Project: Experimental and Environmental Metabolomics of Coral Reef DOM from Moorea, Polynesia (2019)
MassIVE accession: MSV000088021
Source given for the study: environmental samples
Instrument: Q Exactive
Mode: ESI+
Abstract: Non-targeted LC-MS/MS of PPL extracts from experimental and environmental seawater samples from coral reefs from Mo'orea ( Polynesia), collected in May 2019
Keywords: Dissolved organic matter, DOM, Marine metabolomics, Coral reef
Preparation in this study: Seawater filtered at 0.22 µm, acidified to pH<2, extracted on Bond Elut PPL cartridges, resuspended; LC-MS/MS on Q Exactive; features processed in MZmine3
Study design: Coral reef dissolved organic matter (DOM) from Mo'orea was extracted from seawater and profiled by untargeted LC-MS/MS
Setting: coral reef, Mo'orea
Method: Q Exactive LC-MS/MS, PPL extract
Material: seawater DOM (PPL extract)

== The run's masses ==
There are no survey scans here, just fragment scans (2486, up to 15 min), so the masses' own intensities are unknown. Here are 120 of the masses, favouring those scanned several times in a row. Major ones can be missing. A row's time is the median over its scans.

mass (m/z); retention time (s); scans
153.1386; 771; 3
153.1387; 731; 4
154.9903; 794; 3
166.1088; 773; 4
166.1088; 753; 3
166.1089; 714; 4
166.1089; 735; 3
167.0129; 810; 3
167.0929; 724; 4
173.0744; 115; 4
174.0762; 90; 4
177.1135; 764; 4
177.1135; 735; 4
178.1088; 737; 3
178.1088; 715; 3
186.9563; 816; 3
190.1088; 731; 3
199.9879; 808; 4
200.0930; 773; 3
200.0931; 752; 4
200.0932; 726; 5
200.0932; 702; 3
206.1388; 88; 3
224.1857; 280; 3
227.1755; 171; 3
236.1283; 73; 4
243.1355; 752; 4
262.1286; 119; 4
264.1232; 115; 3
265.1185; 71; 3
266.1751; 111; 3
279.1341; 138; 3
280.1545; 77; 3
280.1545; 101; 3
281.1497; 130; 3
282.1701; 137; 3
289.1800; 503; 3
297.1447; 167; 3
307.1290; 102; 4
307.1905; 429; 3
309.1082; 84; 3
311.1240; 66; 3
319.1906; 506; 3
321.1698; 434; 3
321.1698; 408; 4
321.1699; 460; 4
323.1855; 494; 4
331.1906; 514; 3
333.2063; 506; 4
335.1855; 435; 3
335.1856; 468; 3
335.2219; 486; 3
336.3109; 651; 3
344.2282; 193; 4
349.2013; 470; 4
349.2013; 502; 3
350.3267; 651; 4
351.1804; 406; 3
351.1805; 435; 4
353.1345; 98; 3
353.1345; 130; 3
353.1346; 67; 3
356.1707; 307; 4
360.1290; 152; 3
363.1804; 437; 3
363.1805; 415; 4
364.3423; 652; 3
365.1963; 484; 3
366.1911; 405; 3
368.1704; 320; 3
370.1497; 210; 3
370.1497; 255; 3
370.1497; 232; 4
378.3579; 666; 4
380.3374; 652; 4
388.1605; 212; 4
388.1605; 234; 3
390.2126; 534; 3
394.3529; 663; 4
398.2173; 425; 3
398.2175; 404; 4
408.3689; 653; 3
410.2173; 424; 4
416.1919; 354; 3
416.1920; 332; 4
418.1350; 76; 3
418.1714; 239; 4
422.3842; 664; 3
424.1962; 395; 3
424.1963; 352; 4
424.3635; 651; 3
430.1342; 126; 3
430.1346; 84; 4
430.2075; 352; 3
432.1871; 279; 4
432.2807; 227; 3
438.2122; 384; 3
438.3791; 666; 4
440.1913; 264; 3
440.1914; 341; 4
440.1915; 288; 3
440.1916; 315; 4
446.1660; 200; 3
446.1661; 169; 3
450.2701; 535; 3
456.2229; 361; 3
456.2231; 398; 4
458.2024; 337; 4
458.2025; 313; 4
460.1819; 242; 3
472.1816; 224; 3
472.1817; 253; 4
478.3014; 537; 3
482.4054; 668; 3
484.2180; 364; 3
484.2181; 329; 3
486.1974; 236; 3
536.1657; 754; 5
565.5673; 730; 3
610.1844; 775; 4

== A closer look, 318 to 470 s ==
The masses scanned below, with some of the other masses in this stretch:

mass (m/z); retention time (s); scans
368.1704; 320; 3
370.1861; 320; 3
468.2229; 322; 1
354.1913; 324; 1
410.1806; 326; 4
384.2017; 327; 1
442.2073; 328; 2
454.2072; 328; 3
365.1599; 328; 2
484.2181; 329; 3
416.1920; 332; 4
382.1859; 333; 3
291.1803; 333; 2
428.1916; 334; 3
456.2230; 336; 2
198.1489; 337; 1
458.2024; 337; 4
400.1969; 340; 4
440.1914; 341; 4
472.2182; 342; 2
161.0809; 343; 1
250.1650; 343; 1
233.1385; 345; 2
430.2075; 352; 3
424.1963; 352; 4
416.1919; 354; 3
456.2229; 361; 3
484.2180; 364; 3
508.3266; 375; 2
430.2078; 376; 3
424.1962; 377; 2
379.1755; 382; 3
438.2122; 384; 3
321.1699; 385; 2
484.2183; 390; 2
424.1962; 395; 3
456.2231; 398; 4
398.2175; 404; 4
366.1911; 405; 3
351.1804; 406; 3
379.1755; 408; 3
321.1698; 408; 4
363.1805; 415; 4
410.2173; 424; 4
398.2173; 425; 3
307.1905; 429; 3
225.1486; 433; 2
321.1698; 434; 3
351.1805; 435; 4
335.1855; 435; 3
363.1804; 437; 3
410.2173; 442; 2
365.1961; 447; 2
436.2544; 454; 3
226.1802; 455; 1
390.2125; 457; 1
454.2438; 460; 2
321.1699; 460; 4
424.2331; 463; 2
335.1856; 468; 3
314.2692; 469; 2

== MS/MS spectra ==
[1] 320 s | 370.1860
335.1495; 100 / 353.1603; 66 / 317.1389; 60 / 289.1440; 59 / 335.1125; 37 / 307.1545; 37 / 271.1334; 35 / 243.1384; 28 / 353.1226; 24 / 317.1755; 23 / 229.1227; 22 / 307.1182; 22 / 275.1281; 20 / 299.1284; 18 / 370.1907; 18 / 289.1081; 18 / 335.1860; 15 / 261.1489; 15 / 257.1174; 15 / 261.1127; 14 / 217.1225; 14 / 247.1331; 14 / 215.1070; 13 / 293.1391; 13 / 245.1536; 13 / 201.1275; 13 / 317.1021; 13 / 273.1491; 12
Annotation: C18H28NO7+; most likely C18H24O7 as [M+NH4]+. No structure assigned. Estimated probability 0.99.
Peak formulas, by exact mass:
201.1275 C14H17O+ (loss of C4H11NO6)
217.1225 C14H17O2+ (loss of C4H11NO5)
229.1227 C15H17O2+
243.1384 C16H19O2+
245.1536 C16H21O2+ (loss of C2H7NO5)
247.1331 C15H19O3+ (loss of C3H9NO4)
257.1174 C16H17O3+
261.1127 C15H17O4+
261.1489 C16H21O3+ (loss of C2H7NO4)
271.1334 C17H19O3+
273.1491 C17H21O3+
275.1281 C16H19O4+
289.1081 C16H17O5+
289.1440 C17H21O4+
293.1391 C16H21O5+ (loss of C2H7NO2)
299.1284 C18H19O4+
307.1182 C16H19O6+
307.1545 C17H23O5+ (loss of CH5NO2)
317.1389 C18H21O5+ (loss of 2 H2O + NH3)
335.1495 C18H23O6+ (loss of H2O + NH3)
353.1603 C18H25O7+ (loss of NH3)
370.1907 C18H28NO7+ precursor

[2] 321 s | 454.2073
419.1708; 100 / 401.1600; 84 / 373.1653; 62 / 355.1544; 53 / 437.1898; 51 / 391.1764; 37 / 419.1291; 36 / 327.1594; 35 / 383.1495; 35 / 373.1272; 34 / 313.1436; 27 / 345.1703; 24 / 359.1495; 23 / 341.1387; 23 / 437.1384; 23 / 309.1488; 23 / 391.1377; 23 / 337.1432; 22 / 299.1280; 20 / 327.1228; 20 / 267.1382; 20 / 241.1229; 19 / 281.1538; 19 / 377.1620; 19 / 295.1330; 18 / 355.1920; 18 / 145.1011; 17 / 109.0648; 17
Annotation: C22H32NO9+; most likely C22H28O9 as [M+NH4]+. No structure assigned. Estimated probability 0.95.
Peak formulas, by exact mass:
109.0648 C7H9O+
145.1011 C11H13+
241.1229 C16H17O2+
281.1538 C19H21O2+
295.1330 C19H19O3+
309.1488 C20H21O3+
313.1436 C19H21O4+
327.1228 C19H19O5+
327.1594 C20H23O4+
337.1432 C21H21O4+
341.1387 C20H21O5+
345.1703 C20H25O5+ (loss of C2H7NO4)
355.1544 C21H23O5+
359.1495 C20H23O6+
373.1653 C21H25O6+
383.1495 C22H23O6+
391.1764 C21H27O7+ (loss of CH5NO2)
401.1600 C22H25O7+ (loss of 2 H2O + NH3)
419.1708 C22H27O8+ (loss of H2O + NH3)

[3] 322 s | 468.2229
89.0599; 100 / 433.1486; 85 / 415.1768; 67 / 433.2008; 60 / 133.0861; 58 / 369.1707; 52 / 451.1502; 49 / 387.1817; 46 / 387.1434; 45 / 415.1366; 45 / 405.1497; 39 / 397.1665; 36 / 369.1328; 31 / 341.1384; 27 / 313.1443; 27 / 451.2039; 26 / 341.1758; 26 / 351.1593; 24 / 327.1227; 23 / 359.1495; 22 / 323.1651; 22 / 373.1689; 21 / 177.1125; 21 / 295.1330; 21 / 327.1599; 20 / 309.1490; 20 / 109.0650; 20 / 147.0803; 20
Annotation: C23H34NO9+; most likely C23H30O9 as [M+NH4]+. No structure assigned. Estimated probability 0.97.
Peak formulas, by exact mass:
89.0599 C4H9O2+
109.0650 C7H9O+
133.0861 C6H13O3+
147.0803 C10H11O+
177.1125 C8H17O4+
309.1490 C20H21O3+
323.1651 C21H23O3+
327.1599 C20H23O4+
341.1384 C20H21O5+
341.1758 C21H25O4+
351.1593 C22H23O4+
359.1495 C20H23O6+
369.1328 C21H21O6+
369.1707 C22H25O5+
387.1434 C21H23O7+
387.1817 C22H27O6+
415.1768 C23H27O7+ (loss of 2 H2O + NH3)

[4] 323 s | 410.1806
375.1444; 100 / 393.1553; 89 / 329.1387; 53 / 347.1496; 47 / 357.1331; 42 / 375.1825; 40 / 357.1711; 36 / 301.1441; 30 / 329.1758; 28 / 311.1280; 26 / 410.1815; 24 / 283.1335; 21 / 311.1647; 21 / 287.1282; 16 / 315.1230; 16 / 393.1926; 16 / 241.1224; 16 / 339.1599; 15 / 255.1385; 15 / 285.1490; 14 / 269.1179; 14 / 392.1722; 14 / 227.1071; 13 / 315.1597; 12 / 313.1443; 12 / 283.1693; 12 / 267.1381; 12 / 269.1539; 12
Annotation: C20H28NO8+; most likely C20H24O8 as [M+NH4]+. No structure assigned. Estimated probability 0.94.
Peak formulas, by exact mass:
227.1071 C15H15O2+ (loss of C5H13NO6)
241.1224 C16H17O2+ (loss of C4H11NO6)
255.1385 C17H19O2+ (loss of C3H9NO6)
267.1381 C18H19O2+
269.1179 C17H17O3+
269.1539 C18H21O2+ (loss of C2H7NO6)
283.1335 C18H19O3+
283.1693 C19H23O2+ (loss of CH5NO6)
285.1490 C18H21O3+ (loss of C2H7NO5)
287.1282 C17H19O4+ (loss of C3H9NO4)
301.1441 C18H21O4+ (loss of C2H7NO4)
311.1280 C19H19O4+
313.1443 C19H21O4+
315.1230 C18H19O5+
315.1597 C19H23O4+ (loss of CH5NO4)
329.1387 C19H21O5+
347.1496 C19H23O6+ (loss of CH5NO2)
357.1331 C20H21O6+ (loss of 2 H2O + NH3)
375.1444 C20H23O7+ (loss of H2O + NH3)
393.1553 C20H25O8+ (loss of NH3)
410.1815 C20H28NO8+ precursor

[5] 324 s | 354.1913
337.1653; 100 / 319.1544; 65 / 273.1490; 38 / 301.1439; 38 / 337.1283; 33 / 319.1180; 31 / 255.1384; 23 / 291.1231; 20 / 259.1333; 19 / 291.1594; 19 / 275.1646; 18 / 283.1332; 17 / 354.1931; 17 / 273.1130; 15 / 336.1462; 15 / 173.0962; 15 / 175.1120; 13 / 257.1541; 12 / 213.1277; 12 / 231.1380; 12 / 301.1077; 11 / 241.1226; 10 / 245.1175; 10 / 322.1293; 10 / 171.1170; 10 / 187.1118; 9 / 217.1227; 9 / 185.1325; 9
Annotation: Composition C18H28NO6+; not identified further. Estimated probability 1.00.
Peak formulas, by exact mass:
171.1170 C13H15+ (loss of C5H13NO6)
173.0962 C12H13O+ (loss of C6H15NO5)
175.1120 C12H15O+ (loss of C6H13NO5)
185.1325 C14H17+ (loss of C4H11NO6)
187.1118 C13H15O+ (loss of C5H13NO5)
213.1277 C15H17O+
217.1227 C14H17O2+ (loss of C4H11NO4)
231.1380 C15H19O2+ (loss of C3H9NO4)
241.1226 C16H17O2+
245.1175 C15H17O3+
255.1384 C17H19O2+
257.1541 C17H21O2+
259.1333 C16H19O3+
273.1130 C16H17O4+
273.1490 C17H21O3+
275.1646 C17H23O3+ (loss of CH5NO3)
283.1332 C18H19O3+
291.1231 C16H19O5+
291.1594 C17H23O4+ (loss of CH5NO2)
301.1439 C18H21O4+ (loss of 2 H2O + NH3)
319.1544 C18H23O5+ (loss of H2O + NH3)
337.1653 C18H25O6+ (loss of NH3)
354.1931 C18H28NO6+ precursor

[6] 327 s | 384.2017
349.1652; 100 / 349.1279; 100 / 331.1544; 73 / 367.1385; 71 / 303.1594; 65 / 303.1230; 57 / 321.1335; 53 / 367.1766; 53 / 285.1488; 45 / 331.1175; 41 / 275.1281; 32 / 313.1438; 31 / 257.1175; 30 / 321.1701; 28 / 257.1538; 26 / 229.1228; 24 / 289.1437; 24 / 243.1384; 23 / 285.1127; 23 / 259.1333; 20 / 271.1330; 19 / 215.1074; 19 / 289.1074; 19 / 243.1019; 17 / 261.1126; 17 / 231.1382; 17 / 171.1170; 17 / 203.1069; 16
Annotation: C19H30NO7+; most likely C19H26O7 as [M+NH4]+. No structure assigned. Estimated probability 0.99.
Peak formulas, by exact mass:
171.1170 C13H15+
203.1069 C13H15O2+ (loss of C6H15NO5)
231.1382 C15H19O2+ (loss of C4H11NO5)
243.1384 C16H19O2+
257.1175 C16H17O3+
257.1538 C17H21O2+
259.1333 C16H19O3+
271.1330 C17H19O3+
275.1281 C16H19O4+
285.1127 C17H17O4+
285.1488 C18H21O3+
289.1074 C16H17O5+
289.1437 C17H21O4+
303.1230 C17H19O5+
303.1594 C18H23O4+
313.1438 C19H21O4+
321.1335 C17H21O6+
321.1701 C18H25O5+ (loss of CH5NO2)
331.1544 C19H23O5+ (loss of 2 H2O + NH3)
349.1652 C19H25O6+ (loss of H2O + NH3)
367.1766 C19H27O7+ (loss of NH3)

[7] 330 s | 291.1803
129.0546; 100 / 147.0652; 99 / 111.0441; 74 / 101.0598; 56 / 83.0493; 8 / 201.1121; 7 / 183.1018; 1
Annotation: C14H27O6+; most likely C14H26O6 as [M+H]+. No structure assigned. Estimated probability 0.99.
Peak formulas, by exact mass:
83.0493 C5H7O+
101.0598 C5H9O2+ (loss of C9H18O4)
111.0441 C6H7O2+
129.0546 C6H9O3+ (loss of C8H18O3)
147.0652 C6H11O4+ (loss of C8H16O2)
201.1121 C10H17O4+ (loss of C4H10O2)

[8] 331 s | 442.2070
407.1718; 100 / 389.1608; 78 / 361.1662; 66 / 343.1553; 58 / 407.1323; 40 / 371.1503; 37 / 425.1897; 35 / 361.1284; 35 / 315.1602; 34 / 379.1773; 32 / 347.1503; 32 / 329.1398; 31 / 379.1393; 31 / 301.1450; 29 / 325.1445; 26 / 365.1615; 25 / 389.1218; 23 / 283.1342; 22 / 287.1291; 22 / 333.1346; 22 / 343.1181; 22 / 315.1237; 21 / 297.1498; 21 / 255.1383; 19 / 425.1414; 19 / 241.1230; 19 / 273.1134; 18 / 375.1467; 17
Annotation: C21H32NO9+; most likely C21H28O9 as [M+NH4]+. No structure assigned. Estimated probability 0.98.
Peak formulas, by exact mass:
241.1230 C16H17O2+
315.1237 C18H19O5+
315.1602 C19H23O4+
325.1445 C20H21O4+
333.1346 C18H21O6+
343.1181 C19H19O6+
343.1553 C20H23O5+
347.1503 C19H23O6+
361.1284 C19H21O7+
371.1503 C21H23O6+
379.1393 C19H23O8+
389.1608 C21H25O7+ (loss of 2 H2O + NH3)
407.1718 C21H27O8+ (loss of H2O + NH3)

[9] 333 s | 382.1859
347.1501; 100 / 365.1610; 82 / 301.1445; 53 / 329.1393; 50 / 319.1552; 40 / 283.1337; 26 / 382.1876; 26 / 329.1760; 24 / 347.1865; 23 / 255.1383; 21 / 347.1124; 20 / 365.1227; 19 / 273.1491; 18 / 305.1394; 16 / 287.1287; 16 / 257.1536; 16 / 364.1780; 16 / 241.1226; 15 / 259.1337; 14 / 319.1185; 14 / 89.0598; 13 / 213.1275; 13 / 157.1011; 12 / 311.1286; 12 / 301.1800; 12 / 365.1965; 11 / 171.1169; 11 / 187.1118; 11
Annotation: Composition C19H28NO7+; not identified further. Estimated probability 1.00.
Peak formulas, by exact mass:
89.0598 C4H9O2+
157.1011 C12H13+
171.1169 C13H15+
187.1118 C13H15O+ (loss of C6H13NO6)
213.1275 C15H17O+ (loss of C4H11NO6)
241.1226 C16H17O2+
255.1383 C17H19O2+
257.1536 C17H21O2+ (loss of C2H7NO5)
259.1337 C16H19O3+ (loss of C3H9NO4)
273.1491 C17H21O3+ (loss of C2H7NO4)
283.1337 C18H19O3+
287.1287 C17H19O4+
301.1445 C18H21O4+
305.1394 C17H21O5+ (loss of C2H7NO2)
311.1286 C19H19O4+
319.1185 C17H19O6+
319.1552 C18H23O5+ (loss of CH5NO2)
329.1393 C19H21O5+ (loss of 2 H2O + NH3)
347.1501 C19H23O6+ (loss of H2O + NH3)
365.1610 C19H25O7+ (loss of NH3)
382.1876 C19H28NO7+ precursor

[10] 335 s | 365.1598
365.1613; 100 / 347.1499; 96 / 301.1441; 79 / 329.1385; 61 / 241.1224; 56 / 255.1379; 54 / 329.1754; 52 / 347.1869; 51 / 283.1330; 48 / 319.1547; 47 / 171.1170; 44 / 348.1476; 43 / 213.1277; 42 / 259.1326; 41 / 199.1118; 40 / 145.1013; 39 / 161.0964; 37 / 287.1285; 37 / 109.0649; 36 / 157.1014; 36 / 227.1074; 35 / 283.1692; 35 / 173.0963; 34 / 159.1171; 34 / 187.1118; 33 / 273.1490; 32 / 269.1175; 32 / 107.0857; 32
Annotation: Composition C19H25O7+; not identified further. Estimated probability 1.00.
Peak formulas, by exact mass:
107.0857 C8H11+
109.0649 C7H9O+
145.1013 C11H13+
157.1014 C12H13+
159.1171 C12H15+
161.0964 C11H13O+
171.1170 C13H15+ (loss of C6H10O7)
173.0963 C12H13O+ (loss of C7H12O6)
187.1118 C13H15O+ (loss of C6H10O6)
199.1118 C14H15O+ (loss of C5H10O6)
213.1277 C15H17O+ (loss of C4H8O6)
227.1074 C15H15O2+ (loss of C4H10O5)
241.1224 C16H17O2+ (loss of C3H8O5)
255.1379 C17H19O2+ (loss of C2H6O5)
259.1326 C16H19O3+ (loss of C3H6O4)
269.1175 C17H17O3+
273.1490 C17H21O3+ (loss of C2H4O4)
283.1330 C18H19O3+
287.1285 C17H19O4+ (loss of C2H6O3)
301.1441 C18H21O4+ (loss of CH2O2 + H2O)
319.1547 C18H23O5+ (loss of CH2O2)
329.1385 C19H21O5+ (loss of 2 H2O)
347.1499 C19H23O6+ (loss of H2O)
365.1613 C19H25O7+ precursor

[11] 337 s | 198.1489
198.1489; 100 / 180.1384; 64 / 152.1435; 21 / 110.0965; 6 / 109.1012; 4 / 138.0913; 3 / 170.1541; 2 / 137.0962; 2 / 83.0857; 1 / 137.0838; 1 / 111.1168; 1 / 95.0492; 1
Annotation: Composition C11H20NO2+; not identified further. Estimated probability 1.00.
Peak formulas, by exact mass:
109.1012 C8H13+ (loss of C3H7NO2)
110.0965 C7H12N+ (loss of C4H8O2)
138.0913 C8H12NO+ (loss of C3H8O)
152.1435 C10H18N+ (loss of CH2O2)
180.1384 C11H18NO+ (loss of H2O)
198.1489 C11H20NO2+ precursor

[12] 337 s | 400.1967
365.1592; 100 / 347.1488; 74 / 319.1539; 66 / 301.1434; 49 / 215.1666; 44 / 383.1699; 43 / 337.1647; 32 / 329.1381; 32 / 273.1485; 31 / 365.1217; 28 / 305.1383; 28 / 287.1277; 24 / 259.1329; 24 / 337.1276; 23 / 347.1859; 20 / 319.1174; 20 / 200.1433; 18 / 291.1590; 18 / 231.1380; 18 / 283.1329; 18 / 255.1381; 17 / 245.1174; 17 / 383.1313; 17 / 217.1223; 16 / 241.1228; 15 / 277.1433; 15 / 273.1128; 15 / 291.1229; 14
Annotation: Composition C19H30NO8+; not identified further. Estimated probability 1.00.
Peak formulas, by exact mass:
200.1433 C14H18N+
215.1666 C15H21N+•
217.1223 C14H17O2+ (loss of C5H13NO6)
231.1380 C15H19O2+ (loss of C4H11NO6)
241.1228 C16H17O2+
255.1381 C17H19O2+
259.1329 C16H19O3+
273.1128 C16H17O4+
273.1485 C17H21O3+
277.1433 C16H21O4+ (loss of C3H9NO4)
283.1329 C18H19O3+
287.1277 C17H19O4+
291.1229 C16H19O5+
291.1590 C17H23O4+ (loss of C2H7NO4)
301.1434 C18H21O4+
305.1383 C17H21O5+
319.1174 C17H19O6+
319.1539 C18H23O5+
329.1381 C19H21O5+
337.1276 C17H21O7+
337.1647 C18H25O6+ (loss of CH5NO2)
347.1488 C19H23O6+ (loss of 2 H2O + NH3)
365.1592 C19H25O7+ (loss of H2O + NH3)
383.1699 C19H27O8+ (loss of NH3)

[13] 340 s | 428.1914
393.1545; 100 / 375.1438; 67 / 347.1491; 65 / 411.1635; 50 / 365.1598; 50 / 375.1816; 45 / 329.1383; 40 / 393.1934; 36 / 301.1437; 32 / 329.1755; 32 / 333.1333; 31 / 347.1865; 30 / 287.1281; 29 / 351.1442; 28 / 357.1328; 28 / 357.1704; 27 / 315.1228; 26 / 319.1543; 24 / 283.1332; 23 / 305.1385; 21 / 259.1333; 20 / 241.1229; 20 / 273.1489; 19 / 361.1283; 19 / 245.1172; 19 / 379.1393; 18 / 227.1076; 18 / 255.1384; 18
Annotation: C20H30NO9+; most likely C20H26O9 as [M+NH4]+. No structure assigned. Estimated probability 0.98.
Peak formulas, by exact mass:
227.1076 C15H15O2+
245.1172 C15H17O3+ (loss of C5H13NO6)
255.1384 C17H19O2+
259.1333 C16H19O3+ (loss of C4H11NO6)
273.1489 C17H21O3+ (loss of C3H9NO6)
283.1332 C18H19O3+
287.1281 C17H19O4+
301.1437 C18H21O4+
305.1385 C17H21O5+ (loss of C3H9NO4)
315.1228 C18H19O5+
319.1543 C18H23O5+ (loss of C2H7NO4)
329.1383 C19H21O5+
333.1333 C18H21O6+
347.1491 C19H23O6+
351.1442 C18H23O7+ (loss of C2H7NO2)
357.1328 C20H21O6+
361.1283 C19H21O7+
365.1598 C19H25O7+ (loss of CH5NO2)
375.1438 C20H23O7+ (loss of 2 H2O + NH3)
379.1393 C19H23O8+
393.1545 C20H25O8+ (loss of H2O + NH3)

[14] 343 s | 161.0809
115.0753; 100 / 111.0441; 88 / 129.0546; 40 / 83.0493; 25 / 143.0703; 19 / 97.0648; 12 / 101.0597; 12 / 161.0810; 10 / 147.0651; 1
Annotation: Composition C7H13O4+; not identified further. May be an in-source fragment. Estimated probability 1.00.
Peak formulas, by exact mass:
83.0493 C5H7O+ (loss of C2H6O3)
97.0648 C6H9O+ (loss of CH2O2 + H2O)
101.0597 C5H9O2+ (loss of C2H4O2)
111.0441 C6H7O2+
115.0753 C6H11O2+ (loss of CH2O2)
129.0546 C6H9O3+ (loss of CH4O)
143.0703 C7H11O3+ (loss of H2O)
161.0810 C7H13O4+ precursor

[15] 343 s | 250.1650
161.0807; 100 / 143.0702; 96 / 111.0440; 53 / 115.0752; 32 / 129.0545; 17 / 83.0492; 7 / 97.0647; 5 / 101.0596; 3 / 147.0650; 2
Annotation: C11H24NO5+; most likely C11H20O5 as [M+NH4]+. No structure assigned. Estimated probability 0.99.
Possible structures for C11H20O5 [M+NH4]+ (probability):
7-(4-hydroxybutoxy)-7-oxoheptanoic acid, O=C(O)CCCCCC(=O)OCCCCO (11%)
6-O-(4-hydroxybutyl) 1-O-methyl hexanedioate, COC(=O)CCCCC(=O)OCCCCO (8%)
none of these (81%)
Peak formulas, by exact mass:
83.0492 C5H7O+
97.0647 C6H9O+
111.0440 C6H7O2+
115.0752 C6H11O2+ (loss of C5H13NO3)
129.0545 C6H9O3+
161.0807 C7H13O4+ (loss of C4H11NO)

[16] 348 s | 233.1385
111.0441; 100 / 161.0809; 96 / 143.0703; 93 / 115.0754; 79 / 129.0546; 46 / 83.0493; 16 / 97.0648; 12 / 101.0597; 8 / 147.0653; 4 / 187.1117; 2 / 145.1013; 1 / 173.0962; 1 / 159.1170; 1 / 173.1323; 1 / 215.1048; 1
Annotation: Elutes with scan 15, and together they fit one molecule, C11H20O5, as [M+NH4]+ there and [M+H]+ here. That would make the ion C11H21O5+.
Peak formulas, by exact mass:
83.0493 C5H7O+ (loss of C6H14O4)
97.0648 C6H9O+ (loss of C5H12O4)
101.0597 C5H9O2+ (loss of C6H12O3)
111.0441 C6H7O2+
115.0754 C6H11O2+ (loss of C5H10O3)
129.0546 C6H9O3+ (loss of C5H12O2)
143.0703 C7H11O3+ (loss of C4H10O2)
161.0809 C7H13O4+ (loss of C4H8O)

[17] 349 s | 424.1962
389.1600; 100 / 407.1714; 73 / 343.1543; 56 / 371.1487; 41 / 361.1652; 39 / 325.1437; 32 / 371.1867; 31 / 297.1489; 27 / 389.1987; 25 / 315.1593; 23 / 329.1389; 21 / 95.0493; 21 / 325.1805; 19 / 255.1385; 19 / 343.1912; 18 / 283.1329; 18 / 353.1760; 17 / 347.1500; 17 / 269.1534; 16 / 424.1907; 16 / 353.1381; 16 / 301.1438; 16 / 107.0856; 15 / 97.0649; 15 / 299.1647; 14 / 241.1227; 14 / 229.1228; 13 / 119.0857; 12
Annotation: C21H30NO8+; most likely C21H26O8 as [M+NH4]+. No structure assigned. Estimated probability 0.94.
Peak formulas, by exact mass:
95.0493 C6H7O+
97.0649 C6H9O+
107.0856 C8H11+
119.0857 C9H11+
229.1228 C15H17O2+ (loss of C6H13NO6)
241.1227 C16H17O2+ (loss of C5H13NO6)
255.1385 C17H19O2+ (loss of C4H11NO6)
269.1534 C18H21O2+ (loss of C3H9NO6)
283.1329 C18H19O3+
297.1489 C19H21O3+
299.1647 C19H23O3+ (loss of C2H7NO5)
301.1438 C18H21O4+ (loss of C3H9NO4)
315.1593 C19H23O4+ (loss of C2H7NO4)
325.1437 C20H21O4+
329.1389 C19H21O5+
343.1543 C20H23O5+
347.1500 C19H23O6+ (loss of C2H7NO2)
353.1381 C21H21O5+
361.1652 C20H25O6+ (loss of CH5NO2)
371.1487 C21H23O6+ (loss of 2 H2O + NH3)
389.1600 C21H25O7+ (loss of H2O + NH3)
407.1714 C21H27O8+ (loss of NH3)

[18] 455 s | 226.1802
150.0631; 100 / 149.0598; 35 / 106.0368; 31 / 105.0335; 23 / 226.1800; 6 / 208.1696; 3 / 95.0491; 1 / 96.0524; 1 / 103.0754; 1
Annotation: Composition C13H24NO2+; not identified further. This scan alone may not settle the call. Much of the strong signal is not assigned to this ion.

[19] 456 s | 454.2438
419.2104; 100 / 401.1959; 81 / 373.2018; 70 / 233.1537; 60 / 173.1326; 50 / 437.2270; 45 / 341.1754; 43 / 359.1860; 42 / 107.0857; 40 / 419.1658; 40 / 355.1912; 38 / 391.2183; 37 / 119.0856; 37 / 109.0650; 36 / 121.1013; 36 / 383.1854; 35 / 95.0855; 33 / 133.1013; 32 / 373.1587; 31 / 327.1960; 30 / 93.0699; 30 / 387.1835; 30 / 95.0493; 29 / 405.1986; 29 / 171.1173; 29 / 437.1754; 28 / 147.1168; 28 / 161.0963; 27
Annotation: C23H36NO8+; most likely C23H32O8 as [M+NH4]+. No structure assigned. Estimated probability 0.97.
Peak formulas, by exact mass:
93.0699 C7H9+
95.0493 C6H7O+
95.0855 C7H11+
107.0857 C8H11+
109.0650 C7H9O+
119.0856 C9H11+
121.1013 C9H13+
133.1013 C10H13+
147.1168 C11H15+
161.0963 C11H13O+
171.1173 C13H15+
173.1326 C13H17+
233.1537 C15H21O2+
327.1960 C21H27O3+
341.1754 C21H25O4+
355.1912 C22H27O4+
359.1860 C21H27O5+
373.2018 C22H29O5+
383.1854 C23H27O5+
401.1959 C23H29O6+ (loss of 2 H2O + NH3)

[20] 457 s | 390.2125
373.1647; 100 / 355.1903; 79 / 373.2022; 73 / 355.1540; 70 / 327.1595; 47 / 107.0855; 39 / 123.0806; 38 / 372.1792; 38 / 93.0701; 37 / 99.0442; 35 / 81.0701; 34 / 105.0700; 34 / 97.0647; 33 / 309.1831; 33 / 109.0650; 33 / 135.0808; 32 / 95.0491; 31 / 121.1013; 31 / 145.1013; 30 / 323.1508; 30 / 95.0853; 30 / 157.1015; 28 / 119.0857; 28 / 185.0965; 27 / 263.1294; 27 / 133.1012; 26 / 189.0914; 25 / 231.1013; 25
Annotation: Tentative composition C18H32NO8+. Estimated probability 0.66.
Peak formulas, by exact mass:
81.0701 C6H9+
93.0701 C7H9+
95.0491 C6H7O+
95.0853 C7H11+
97.0647 C6H9O+
99.0442 C5H7O2+
105.0700 C8H9+
107.0855 C8H11+
109.0650 C7H9O+
119.0857 C9H11+
121.1013 C9H13+
123.0806 C8H11O+
133.1012 C10H13+
135.0808 C9H11O+
145.1013 C11H13+
157.1015 C12H13+
185.0965 C13H13O+
189.0914 C12H13O2+
372.1792 C18H28O8+•

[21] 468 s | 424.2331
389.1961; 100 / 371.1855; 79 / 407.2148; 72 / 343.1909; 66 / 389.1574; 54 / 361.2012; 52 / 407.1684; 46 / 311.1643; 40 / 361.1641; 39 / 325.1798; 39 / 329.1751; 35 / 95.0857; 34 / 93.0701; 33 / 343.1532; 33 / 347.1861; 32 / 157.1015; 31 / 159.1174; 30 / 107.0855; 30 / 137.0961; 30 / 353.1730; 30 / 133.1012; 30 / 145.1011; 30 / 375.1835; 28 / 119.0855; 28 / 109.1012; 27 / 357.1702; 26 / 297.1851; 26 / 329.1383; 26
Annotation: C22H34NO7+; most likely C22H30O7 as [M+NH4]+. No structure assigned. Estimated probability 0.98.
Peak formulas, by exact mass:
93.0701 C7H9+
95.0857 C7H11+
107.0855 C8H11+
109.1012 C8H13+
119.0855 C9H11+
133.1012 C10H13+
137.0961 C9H13O+
145.1011 C11H13+
157.1015 C12H13+
159.1174 C12H15+
297.1851 C20H25O2+
311.1643 C20H23O3+
325.1798 C21H25O3+
329.1383 C19H21O5+
329.1751 C20H25O4+
343.1532 C20H23O5+
343.1909 C21H27O4+
347.1861 C20H27O5+ (loss of C2H7NO2)
357.1702 C21H25O5+
361.1641 C20H25O6+
361.2012 C21H29O5+ (loss of CH5NO2)
371.1855 C22H27O5+ (loss of 2 H2O + NH3)
389.1961 C22H29O6+ (loss of H2O + NH3)

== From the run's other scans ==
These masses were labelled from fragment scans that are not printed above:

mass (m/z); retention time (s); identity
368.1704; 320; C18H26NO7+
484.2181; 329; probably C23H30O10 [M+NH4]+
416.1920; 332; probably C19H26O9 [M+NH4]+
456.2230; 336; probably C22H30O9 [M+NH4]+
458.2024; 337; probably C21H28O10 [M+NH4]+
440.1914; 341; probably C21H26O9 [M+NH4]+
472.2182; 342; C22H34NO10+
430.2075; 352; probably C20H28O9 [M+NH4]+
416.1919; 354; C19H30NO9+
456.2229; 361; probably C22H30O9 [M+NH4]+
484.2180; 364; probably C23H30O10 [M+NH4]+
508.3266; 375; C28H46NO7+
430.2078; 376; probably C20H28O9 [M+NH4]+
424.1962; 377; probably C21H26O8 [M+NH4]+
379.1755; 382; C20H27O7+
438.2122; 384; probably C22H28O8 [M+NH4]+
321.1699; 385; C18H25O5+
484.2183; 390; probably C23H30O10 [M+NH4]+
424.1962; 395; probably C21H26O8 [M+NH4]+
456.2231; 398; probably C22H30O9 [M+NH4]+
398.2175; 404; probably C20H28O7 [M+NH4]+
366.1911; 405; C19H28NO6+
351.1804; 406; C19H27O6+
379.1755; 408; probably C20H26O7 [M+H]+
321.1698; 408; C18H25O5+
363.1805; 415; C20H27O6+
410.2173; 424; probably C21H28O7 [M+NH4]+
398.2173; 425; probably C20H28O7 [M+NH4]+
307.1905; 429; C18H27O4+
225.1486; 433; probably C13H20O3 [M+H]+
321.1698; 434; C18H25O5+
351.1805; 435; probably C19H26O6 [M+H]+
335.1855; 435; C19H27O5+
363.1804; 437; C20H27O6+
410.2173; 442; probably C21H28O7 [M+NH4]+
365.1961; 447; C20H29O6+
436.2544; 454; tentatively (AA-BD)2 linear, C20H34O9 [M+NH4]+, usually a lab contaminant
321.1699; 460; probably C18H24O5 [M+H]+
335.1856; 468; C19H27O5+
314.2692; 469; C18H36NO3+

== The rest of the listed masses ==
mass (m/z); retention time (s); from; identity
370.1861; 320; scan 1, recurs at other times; probably C18H24O7 [M+NH4]+ (perhaps background, or a peak's tail)
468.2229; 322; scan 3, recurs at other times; probably C23H30O9 [M+NH4]+ (perhaps background, or a peak's tail)
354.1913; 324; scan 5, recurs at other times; C18H28NO6+ (perhaps background, or a peak's tail)
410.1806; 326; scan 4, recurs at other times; probably C20H24O8 [M+NH4]+ (perhaps background, or a peak's tail)
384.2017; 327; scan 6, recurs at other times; probably C19H26O7 [M+NH4]+ (perhaps background, or a peak's tail)
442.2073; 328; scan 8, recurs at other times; probably C21H28O9 [M+NH4]+ (perhaps background, or a peak's tail)
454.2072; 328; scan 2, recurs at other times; probably C22H28O9 [M+NH4]+ (perhaps background, or a peak's tail)
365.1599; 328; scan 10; C19H25O7+
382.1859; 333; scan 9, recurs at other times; C19H28NO7+ (perhaps background, or a peak's tail)
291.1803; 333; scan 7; probably C14H26O6 [M+H]+
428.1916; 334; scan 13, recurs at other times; probably C20H26O9 [M+NH4]+ (perhaps background, or a peak's tail)
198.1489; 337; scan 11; C11H20NO2+
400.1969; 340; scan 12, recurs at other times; C19H30NO8+ (perhaps background, or a peak's tail)
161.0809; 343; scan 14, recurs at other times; C7H13O4+ (perhaps background, or a peak's tail)
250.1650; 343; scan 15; probably C11H20O5 [M+NH4]+
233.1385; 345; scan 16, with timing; probably [M+H]+ of the molecule that gives 250.1650 (C11H20O5)
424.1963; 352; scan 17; probably C21H26O8 [M+NH4]+
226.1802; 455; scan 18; probably C13H24NO2+ (the spectrum may be mixed)
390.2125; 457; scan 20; tentatively C18H32NO8+
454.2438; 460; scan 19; probably C23H32O8 [M+NH4]+
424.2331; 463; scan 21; probably C22H30O7 [M+NH4]+

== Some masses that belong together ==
- At 343 s, 2 masses probably come from one molecule, C11H20O5: 250.1650 [M+NH4]+ and 233.1385 [M+H]+.